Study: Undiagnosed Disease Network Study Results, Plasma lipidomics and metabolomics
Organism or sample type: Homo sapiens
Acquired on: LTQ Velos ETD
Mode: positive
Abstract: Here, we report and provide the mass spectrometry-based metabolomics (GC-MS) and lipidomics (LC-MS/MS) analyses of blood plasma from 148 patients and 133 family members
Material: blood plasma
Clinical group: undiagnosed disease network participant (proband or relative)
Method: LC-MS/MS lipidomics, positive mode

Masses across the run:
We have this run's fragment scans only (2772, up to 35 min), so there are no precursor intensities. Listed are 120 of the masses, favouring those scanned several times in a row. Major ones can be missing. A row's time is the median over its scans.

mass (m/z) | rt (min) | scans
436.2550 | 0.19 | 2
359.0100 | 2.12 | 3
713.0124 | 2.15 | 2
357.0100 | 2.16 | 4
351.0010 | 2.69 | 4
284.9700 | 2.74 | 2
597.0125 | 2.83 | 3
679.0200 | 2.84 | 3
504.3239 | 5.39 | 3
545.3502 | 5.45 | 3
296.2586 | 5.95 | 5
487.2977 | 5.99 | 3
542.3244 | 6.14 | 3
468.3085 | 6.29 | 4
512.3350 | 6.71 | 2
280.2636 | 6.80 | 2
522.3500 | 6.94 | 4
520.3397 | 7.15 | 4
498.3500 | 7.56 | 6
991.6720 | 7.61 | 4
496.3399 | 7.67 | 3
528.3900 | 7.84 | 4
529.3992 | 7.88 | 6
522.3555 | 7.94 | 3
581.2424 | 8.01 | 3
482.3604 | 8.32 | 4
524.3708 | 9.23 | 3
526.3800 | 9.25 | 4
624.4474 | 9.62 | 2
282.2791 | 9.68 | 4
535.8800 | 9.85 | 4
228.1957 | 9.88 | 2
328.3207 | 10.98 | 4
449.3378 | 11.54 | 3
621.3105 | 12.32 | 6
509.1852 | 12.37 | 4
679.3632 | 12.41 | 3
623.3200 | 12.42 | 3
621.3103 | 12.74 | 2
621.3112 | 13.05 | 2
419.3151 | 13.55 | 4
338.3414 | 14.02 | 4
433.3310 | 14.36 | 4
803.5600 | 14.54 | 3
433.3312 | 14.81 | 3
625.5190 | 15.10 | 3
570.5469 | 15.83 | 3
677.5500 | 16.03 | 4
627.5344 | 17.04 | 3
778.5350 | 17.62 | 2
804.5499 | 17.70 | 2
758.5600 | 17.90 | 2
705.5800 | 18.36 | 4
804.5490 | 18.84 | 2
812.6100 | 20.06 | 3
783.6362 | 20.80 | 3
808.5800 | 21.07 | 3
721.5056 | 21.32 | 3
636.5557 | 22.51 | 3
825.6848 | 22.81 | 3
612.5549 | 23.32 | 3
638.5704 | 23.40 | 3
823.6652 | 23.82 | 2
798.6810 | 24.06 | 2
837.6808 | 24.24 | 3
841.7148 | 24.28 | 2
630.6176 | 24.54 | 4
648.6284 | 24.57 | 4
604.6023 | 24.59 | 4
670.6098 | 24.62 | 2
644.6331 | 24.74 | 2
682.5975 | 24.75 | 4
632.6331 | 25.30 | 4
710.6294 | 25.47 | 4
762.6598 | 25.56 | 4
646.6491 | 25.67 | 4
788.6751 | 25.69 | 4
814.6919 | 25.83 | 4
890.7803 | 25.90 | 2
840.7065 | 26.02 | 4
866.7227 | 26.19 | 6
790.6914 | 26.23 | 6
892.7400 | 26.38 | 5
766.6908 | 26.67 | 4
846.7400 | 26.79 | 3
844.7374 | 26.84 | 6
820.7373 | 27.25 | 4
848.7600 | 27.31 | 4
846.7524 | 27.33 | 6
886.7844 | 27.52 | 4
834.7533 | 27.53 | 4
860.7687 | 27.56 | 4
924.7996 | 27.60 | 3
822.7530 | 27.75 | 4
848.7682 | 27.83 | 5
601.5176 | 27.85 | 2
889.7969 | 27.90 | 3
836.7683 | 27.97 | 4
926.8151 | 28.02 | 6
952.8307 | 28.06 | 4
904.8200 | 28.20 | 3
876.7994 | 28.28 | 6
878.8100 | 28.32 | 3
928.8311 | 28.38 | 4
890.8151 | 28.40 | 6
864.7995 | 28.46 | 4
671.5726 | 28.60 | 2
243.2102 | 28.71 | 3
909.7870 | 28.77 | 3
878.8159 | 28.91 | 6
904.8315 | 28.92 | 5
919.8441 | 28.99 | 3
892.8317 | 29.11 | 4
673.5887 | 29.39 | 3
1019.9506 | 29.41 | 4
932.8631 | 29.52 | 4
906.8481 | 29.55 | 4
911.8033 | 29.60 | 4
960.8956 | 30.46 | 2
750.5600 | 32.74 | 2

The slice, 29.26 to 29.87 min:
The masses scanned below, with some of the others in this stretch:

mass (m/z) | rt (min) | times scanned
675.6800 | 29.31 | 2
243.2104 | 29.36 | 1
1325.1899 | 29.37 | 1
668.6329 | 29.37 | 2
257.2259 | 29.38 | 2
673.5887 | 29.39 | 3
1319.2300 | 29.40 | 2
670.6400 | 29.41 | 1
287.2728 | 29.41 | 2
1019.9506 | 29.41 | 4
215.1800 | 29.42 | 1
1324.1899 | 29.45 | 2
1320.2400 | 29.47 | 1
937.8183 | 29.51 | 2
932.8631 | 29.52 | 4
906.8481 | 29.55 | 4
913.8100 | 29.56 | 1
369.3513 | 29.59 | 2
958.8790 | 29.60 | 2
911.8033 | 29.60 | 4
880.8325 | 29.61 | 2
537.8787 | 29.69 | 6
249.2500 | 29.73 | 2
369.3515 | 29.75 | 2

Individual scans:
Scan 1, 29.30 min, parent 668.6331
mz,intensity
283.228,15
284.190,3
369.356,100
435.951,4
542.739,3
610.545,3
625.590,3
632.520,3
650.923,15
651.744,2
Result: Ion formula C45H82NO2+; adduct and structure open. Much of the strong signal is not assigned to this ion.

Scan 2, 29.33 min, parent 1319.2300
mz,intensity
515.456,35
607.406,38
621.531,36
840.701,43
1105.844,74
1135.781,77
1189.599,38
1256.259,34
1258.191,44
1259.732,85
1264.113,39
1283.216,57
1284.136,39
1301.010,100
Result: Ion formula C90H160NO4+; adduct and structure open. This ion alone may not settle the call. Much of the strong signal is not assigned to this ion.

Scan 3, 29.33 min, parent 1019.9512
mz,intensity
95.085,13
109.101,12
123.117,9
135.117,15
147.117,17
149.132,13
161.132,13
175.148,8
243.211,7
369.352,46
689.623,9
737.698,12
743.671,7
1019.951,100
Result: Likely formula C72H122O2 ([M+H]+, ion C72H123O2+). This scan alone may not settle the call.
Structure candidates for C72H122O2 [M+H]+, most likely first: CC(C)CCCC(C)C1CCC2C3CC=C4CC(CCCCCCCCC=CCCCCCCCC(=O)OC5CCC6(C)C(=CCC7C6CCC6(C)C(C(C)CCCC(C)C)CCC76)C5)CCC4(C)C3CCC12C, p=0.25; something else, p=0.75
Fragment ions: 95.085 C7H11+; 109.101 C8H13+; 123.117 C9H15+; 135.117 C10H15+; 147.117 C11H15+; 149.132 C11H17+; 161.132 C12H17+; 175.148 C13H19+; 243.211 C18H27+; 369.352 C27H45+; 689.623 C48H81O2+; 737.698 C54H89+; 743.671 C52H87O2+; 1019.951 C72H123O2+ precursor

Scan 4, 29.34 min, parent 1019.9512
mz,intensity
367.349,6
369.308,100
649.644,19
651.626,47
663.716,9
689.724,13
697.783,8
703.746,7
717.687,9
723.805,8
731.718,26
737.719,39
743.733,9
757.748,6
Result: Ion formula probably C72H123O2+. This scan alone may not settle the call. Much of the strong signal is not assigned to this ion.

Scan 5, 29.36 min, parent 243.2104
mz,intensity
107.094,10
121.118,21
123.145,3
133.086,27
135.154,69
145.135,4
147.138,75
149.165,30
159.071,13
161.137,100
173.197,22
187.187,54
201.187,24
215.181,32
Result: Ion formula C18H27+; adduct and structure open. This scan alone may not settle the call. Much of the strong signal is not assigned to this ion.

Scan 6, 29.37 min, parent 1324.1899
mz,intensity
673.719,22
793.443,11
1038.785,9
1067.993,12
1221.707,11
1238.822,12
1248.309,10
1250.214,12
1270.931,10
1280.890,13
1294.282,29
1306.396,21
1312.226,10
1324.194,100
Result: Ion formula C90H156NaO4+; adduct and structure open. This ion alone may not settle the call.

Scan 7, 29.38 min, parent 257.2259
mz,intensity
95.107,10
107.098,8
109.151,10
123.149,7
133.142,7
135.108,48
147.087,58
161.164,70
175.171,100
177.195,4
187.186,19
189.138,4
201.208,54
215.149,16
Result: Ion formula C19H29+; adduct and structure open. This scan alone may not settle the call. Much of the strong signal is not assigned to this ion.

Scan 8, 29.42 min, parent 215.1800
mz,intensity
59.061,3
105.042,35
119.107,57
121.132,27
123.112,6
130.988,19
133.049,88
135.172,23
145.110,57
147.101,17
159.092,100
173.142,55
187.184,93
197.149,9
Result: Mass differences fit CO to 187.184. No formula scored well. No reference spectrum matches.

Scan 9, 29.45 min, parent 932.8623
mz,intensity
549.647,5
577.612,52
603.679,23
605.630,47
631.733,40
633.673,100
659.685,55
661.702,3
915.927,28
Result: Ion formula probably C59H114NO6+.

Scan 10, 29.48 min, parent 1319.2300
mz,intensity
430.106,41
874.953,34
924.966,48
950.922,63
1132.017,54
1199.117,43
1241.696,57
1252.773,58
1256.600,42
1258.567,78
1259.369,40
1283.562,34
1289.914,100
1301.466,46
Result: Ion formula probably C90H160NO4+. This ion alone may not settle the call. Much of the strong signal is not assigned to this ion.

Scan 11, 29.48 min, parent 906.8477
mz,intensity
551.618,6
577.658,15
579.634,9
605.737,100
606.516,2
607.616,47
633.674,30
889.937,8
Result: Ion formula C57H112NO6+; adduct and structure open. This scan alone may not settle the call.

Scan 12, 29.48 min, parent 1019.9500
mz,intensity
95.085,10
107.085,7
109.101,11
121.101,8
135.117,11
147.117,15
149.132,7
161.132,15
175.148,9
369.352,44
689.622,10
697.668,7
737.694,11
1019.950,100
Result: Likely formula C72H122O2 ([M+H]+, ion C72H123O2+). This scan alone may not settle the call.
Structure candidates for C72H122O2 [M+H]+, most likely first: CC(C)CCCC(C)C1CCC2C3CC=C4CC(CCCCCCCCC=CCCCCCCCC(=O)OC5CCC6(C)C(=CCC7C6CCC6(C)C(C(C)CCCC(C)C)CCC76)C5)CCC4(C)C3CCC12C, p=0.25; something else, p=0.75
Fragment ions: 95.085 C7H11+; 107.085 C8H11+; 109.101 C8H13+; 121.101 C9H13+; 135.117 C10H15+; 147.117 C11H15+; 149.132 C11H17+; 161.132 C12H17+; 175.148 C13H19+; 369.352 C27H45+; 689.622 C48H81O2+; 737.694 C54H89+; 1019.950 C72H123O2+ precursor

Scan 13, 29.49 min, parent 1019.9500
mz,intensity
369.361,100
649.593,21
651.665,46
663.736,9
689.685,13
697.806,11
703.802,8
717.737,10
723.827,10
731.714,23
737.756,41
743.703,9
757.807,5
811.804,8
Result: Ion formula probably C72H123O2+. This scan alone may not settle the call.

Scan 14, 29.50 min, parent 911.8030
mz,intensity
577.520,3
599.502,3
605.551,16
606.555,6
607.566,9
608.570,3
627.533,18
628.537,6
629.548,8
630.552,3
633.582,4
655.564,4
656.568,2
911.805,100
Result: Likely formula C57H108O6 ([M+Na]+, ion C57H108NaO6+). Likely class: Glycerolipids.
Fragment ions: 577.520 C37H69O4+; 599.502 C37H68NaO4+; 605.551 C39H73O4+; 627.533 C39H72NaO4+; 655.564 C41H76NaO4+; 911.805 C57H108NaO6+ precursor

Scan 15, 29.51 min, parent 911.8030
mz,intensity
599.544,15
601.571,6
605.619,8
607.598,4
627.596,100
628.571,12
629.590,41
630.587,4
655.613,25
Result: Ion formula C57H108NaO6+; adduct and structure open. This scan alone may not settle the call.

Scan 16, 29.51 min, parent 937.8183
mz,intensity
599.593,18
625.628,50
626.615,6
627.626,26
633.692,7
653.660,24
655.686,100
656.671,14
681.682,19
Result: Ion formula C59H110NaO6+; adduct and structure open. This scan alone may not settle the call.

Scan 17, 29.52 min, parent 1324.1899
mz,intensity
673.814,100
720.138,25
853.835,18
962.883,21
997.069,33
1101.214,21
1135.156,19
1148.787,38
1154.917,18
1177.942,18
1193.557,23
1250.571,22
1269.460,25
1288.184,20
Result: Ion formula C90H156NaO4+; adduct and structure open. This ion alone may not settle the call.

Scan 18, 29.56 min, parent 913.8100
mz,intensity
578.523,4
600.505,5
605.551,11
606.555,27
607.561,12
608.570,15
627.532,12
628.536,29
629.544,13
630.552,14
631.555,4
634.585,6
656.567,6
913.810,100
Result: Ion formula probably C57H108NaO6+. The selected precursor is its M+2 isotope peak.

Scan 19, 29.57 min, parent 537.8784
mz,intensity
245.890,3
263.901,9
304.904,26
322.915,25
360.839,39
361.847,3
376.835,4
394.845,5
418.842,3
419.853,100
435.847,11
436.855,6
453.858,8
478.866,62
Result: Reads as inorganic or metal-containing ion.

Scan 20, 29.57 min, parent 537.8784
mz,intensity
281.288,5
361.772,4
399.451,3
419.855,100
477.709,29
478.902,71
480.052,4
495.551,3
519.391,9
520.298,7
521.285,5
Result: Reads as inorganic or metal-containing ion. This scan alone may not settle the call.

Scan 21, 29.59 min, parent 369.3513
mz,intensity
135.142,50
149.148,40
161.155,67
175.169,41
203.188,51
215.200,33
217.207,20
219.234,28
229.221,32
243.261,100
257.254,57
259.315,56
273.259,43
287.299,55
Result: Ion formula probably C27H45+. This scan alone may not settle the call. Much of the strong signal is not assigned to this ion.

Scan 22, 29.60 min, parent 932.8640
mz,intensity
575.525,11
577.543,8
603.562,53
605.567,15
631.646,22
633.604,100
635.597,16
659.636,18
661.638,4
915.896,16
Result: Ion formula probably C59H114NO6+. This scan alone may not settle the call.
Fragment ions: 575.525 C34H71O6+; 635.597 C41H79O4+; 659.636 C44H83O3+

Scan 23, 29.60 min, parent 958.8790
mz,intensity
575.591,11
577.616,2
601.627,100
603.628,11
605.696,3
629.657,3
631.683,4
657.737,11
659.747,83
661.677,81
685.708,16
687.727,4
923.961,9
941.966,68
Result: Likely formula C61H112O6 ([M+NH4]+, ion C61H116NO6+).

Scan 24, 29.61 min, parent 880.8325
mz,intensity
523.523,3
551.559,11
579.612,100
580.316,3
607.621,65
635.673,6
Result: Ion formula probably C55H110NO6+.

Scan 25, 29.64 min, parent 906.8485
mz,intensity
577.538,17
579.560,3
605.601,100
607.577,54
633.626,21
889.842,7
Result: Comes out with scan 14, and together they fit one molecule, C57H108O6, as [M+Na]+ there and [M+NH4]+ here. That would make the ion C57H112NO6+.

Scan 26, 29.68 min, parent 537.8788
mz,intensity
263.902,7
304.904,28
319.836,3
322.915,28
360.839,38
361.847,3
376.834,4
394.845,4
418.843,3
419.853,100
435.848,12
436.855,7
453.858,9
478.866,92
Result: Reads as inorganic or metal-containing ion.

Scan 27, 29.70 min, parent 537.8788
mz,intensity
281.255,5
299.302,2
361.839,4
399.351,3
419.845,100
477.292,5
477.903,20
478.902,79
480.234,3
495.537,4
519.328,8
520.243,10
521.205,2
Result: Reads as inorganic or metal-containing ion.

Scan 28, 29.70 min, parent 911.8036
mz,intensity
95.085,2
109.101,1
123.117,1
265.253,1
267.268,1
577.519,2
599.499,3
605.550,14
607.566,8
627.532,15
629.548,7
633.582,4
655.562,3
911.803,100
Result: Likely formula C57H108O6 ([M+Na]+, ion C57H108NaO6+). Likely class: Glycerolipids.
Fragment ions: 95.085 C7H11+; 109.101 C8H13+; 123.117 C9H15+; 265.253 C18H33O+; 267.268 C18H35O+; 599.499 C37H68NaO4+; 627.532 C39H72NaO4+; 655.562 C41H76NaO4+; 911.803 C57H108NaO6+ precursor

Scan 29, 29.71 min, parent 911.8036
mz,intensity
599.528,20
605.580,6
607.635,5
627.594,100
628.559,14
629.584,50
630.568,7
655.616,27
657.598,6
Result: Likely formula C57H108O6 ([M+Na]+, ion C57H108NaO6+). Likely class: Glycerolipids. This scan alone may not settle the call.
Fragment ions: 627.594 C39H79O5+

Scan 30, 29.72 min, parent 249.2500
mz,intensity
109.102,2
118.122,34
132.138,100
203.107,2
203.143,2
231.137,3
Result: No formula scored well. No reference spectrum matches.

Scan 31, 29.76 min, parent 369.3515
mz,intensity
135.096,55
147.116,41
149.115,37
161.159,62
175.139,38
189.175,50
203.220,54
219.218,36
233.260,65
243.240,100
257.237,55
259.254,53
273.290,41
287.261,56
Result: Ion formula probably C27H45+. This scan alone may not settle the call. Much of the strong signal is not assigned to this ion.

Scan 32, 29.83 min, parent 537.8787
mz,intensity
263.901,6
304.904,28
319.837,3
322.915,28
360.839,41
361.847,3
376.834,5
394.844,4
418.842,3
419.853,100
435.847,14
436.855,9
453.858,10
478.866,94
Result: Reads as inorganic or metal-containing ion.

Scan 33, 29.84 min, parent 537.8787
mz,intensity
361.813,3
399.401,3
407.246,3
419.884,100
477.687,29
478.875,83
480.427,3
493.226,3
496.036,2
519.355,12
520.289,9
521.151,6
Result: Reads as inorganic or metal-containing ion. This scan alone may not settle the call.

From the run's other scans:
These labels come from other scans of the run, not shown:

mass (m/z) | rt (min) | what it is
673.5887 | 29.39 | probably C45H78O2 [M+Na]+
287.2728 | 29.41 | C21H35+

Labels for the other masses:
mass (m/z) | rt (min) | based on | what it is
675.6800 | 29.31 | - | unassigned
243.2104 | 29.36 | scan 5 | probably C18H27+ (the spectrum may be mixed)
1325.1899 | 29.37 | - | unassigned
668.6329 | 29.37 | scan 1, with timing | probably [M+NH4]+ of the molecule that gives 673.5887 (C45H78O2)
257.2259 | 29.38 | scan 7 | probably C19H29+ (the spectrum may be mixed)
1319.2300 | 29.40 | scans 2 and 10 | probably C90H160NO4+ (the spectrum may be mixed)
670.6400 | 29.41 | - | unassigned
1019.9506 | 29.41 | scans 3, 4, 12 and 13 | probably C72H122O2 [M+H]+
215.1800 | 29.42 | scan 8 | unassigned
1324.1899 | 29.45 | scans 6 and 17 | probably C90H156NaO4+
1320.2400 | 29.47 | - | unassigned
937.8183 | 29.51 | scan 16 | probably C59H110NaO6+
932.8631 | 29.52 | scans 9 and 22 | tentatively C59H114NO6+
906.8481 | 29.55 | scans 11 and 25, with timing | probably [M+NH4]+ of the molecule that gives 911.8033 (C57H108O6)
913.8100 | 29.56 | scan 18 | perhaps an isotope peak of C57H108NaO6+
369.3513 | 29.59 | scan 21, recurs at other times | tentatively C27H45+ (the spectrum may be mixed) (perhaps background, or a peak's tail)
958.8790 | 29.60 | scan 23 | probably C61H112O6 [M+NH4]+
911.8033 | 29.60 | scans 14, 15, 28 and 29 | probably C57H108O6 [M+Na]+
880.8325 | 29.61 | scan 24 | tentatively C55H110NO6+
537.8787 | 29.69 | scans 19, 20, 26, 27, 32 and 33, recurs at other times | probably an inorganic or metal-containing ion (perhaps background, or a peak's tail)
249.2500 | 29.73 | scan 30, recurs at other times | unassigned (perhaps background, or a peak's tail)
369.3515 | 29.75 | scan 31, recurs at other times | tentatively C27H45+ (the spectrum may be mixed) (perhaps background, or a peak's tail)

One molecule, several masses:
- At 29.39 min, 2 masses probably come from one molecule, C45H78O2: 673.5887 [M+Na]+ and 668.6329 [M+NH4]+.
- At 29.60 min, 2 masses probably come from one molecule, C57H108O6: 911.8033 [M+Na]+ and 906.8481 [M+NH4]+.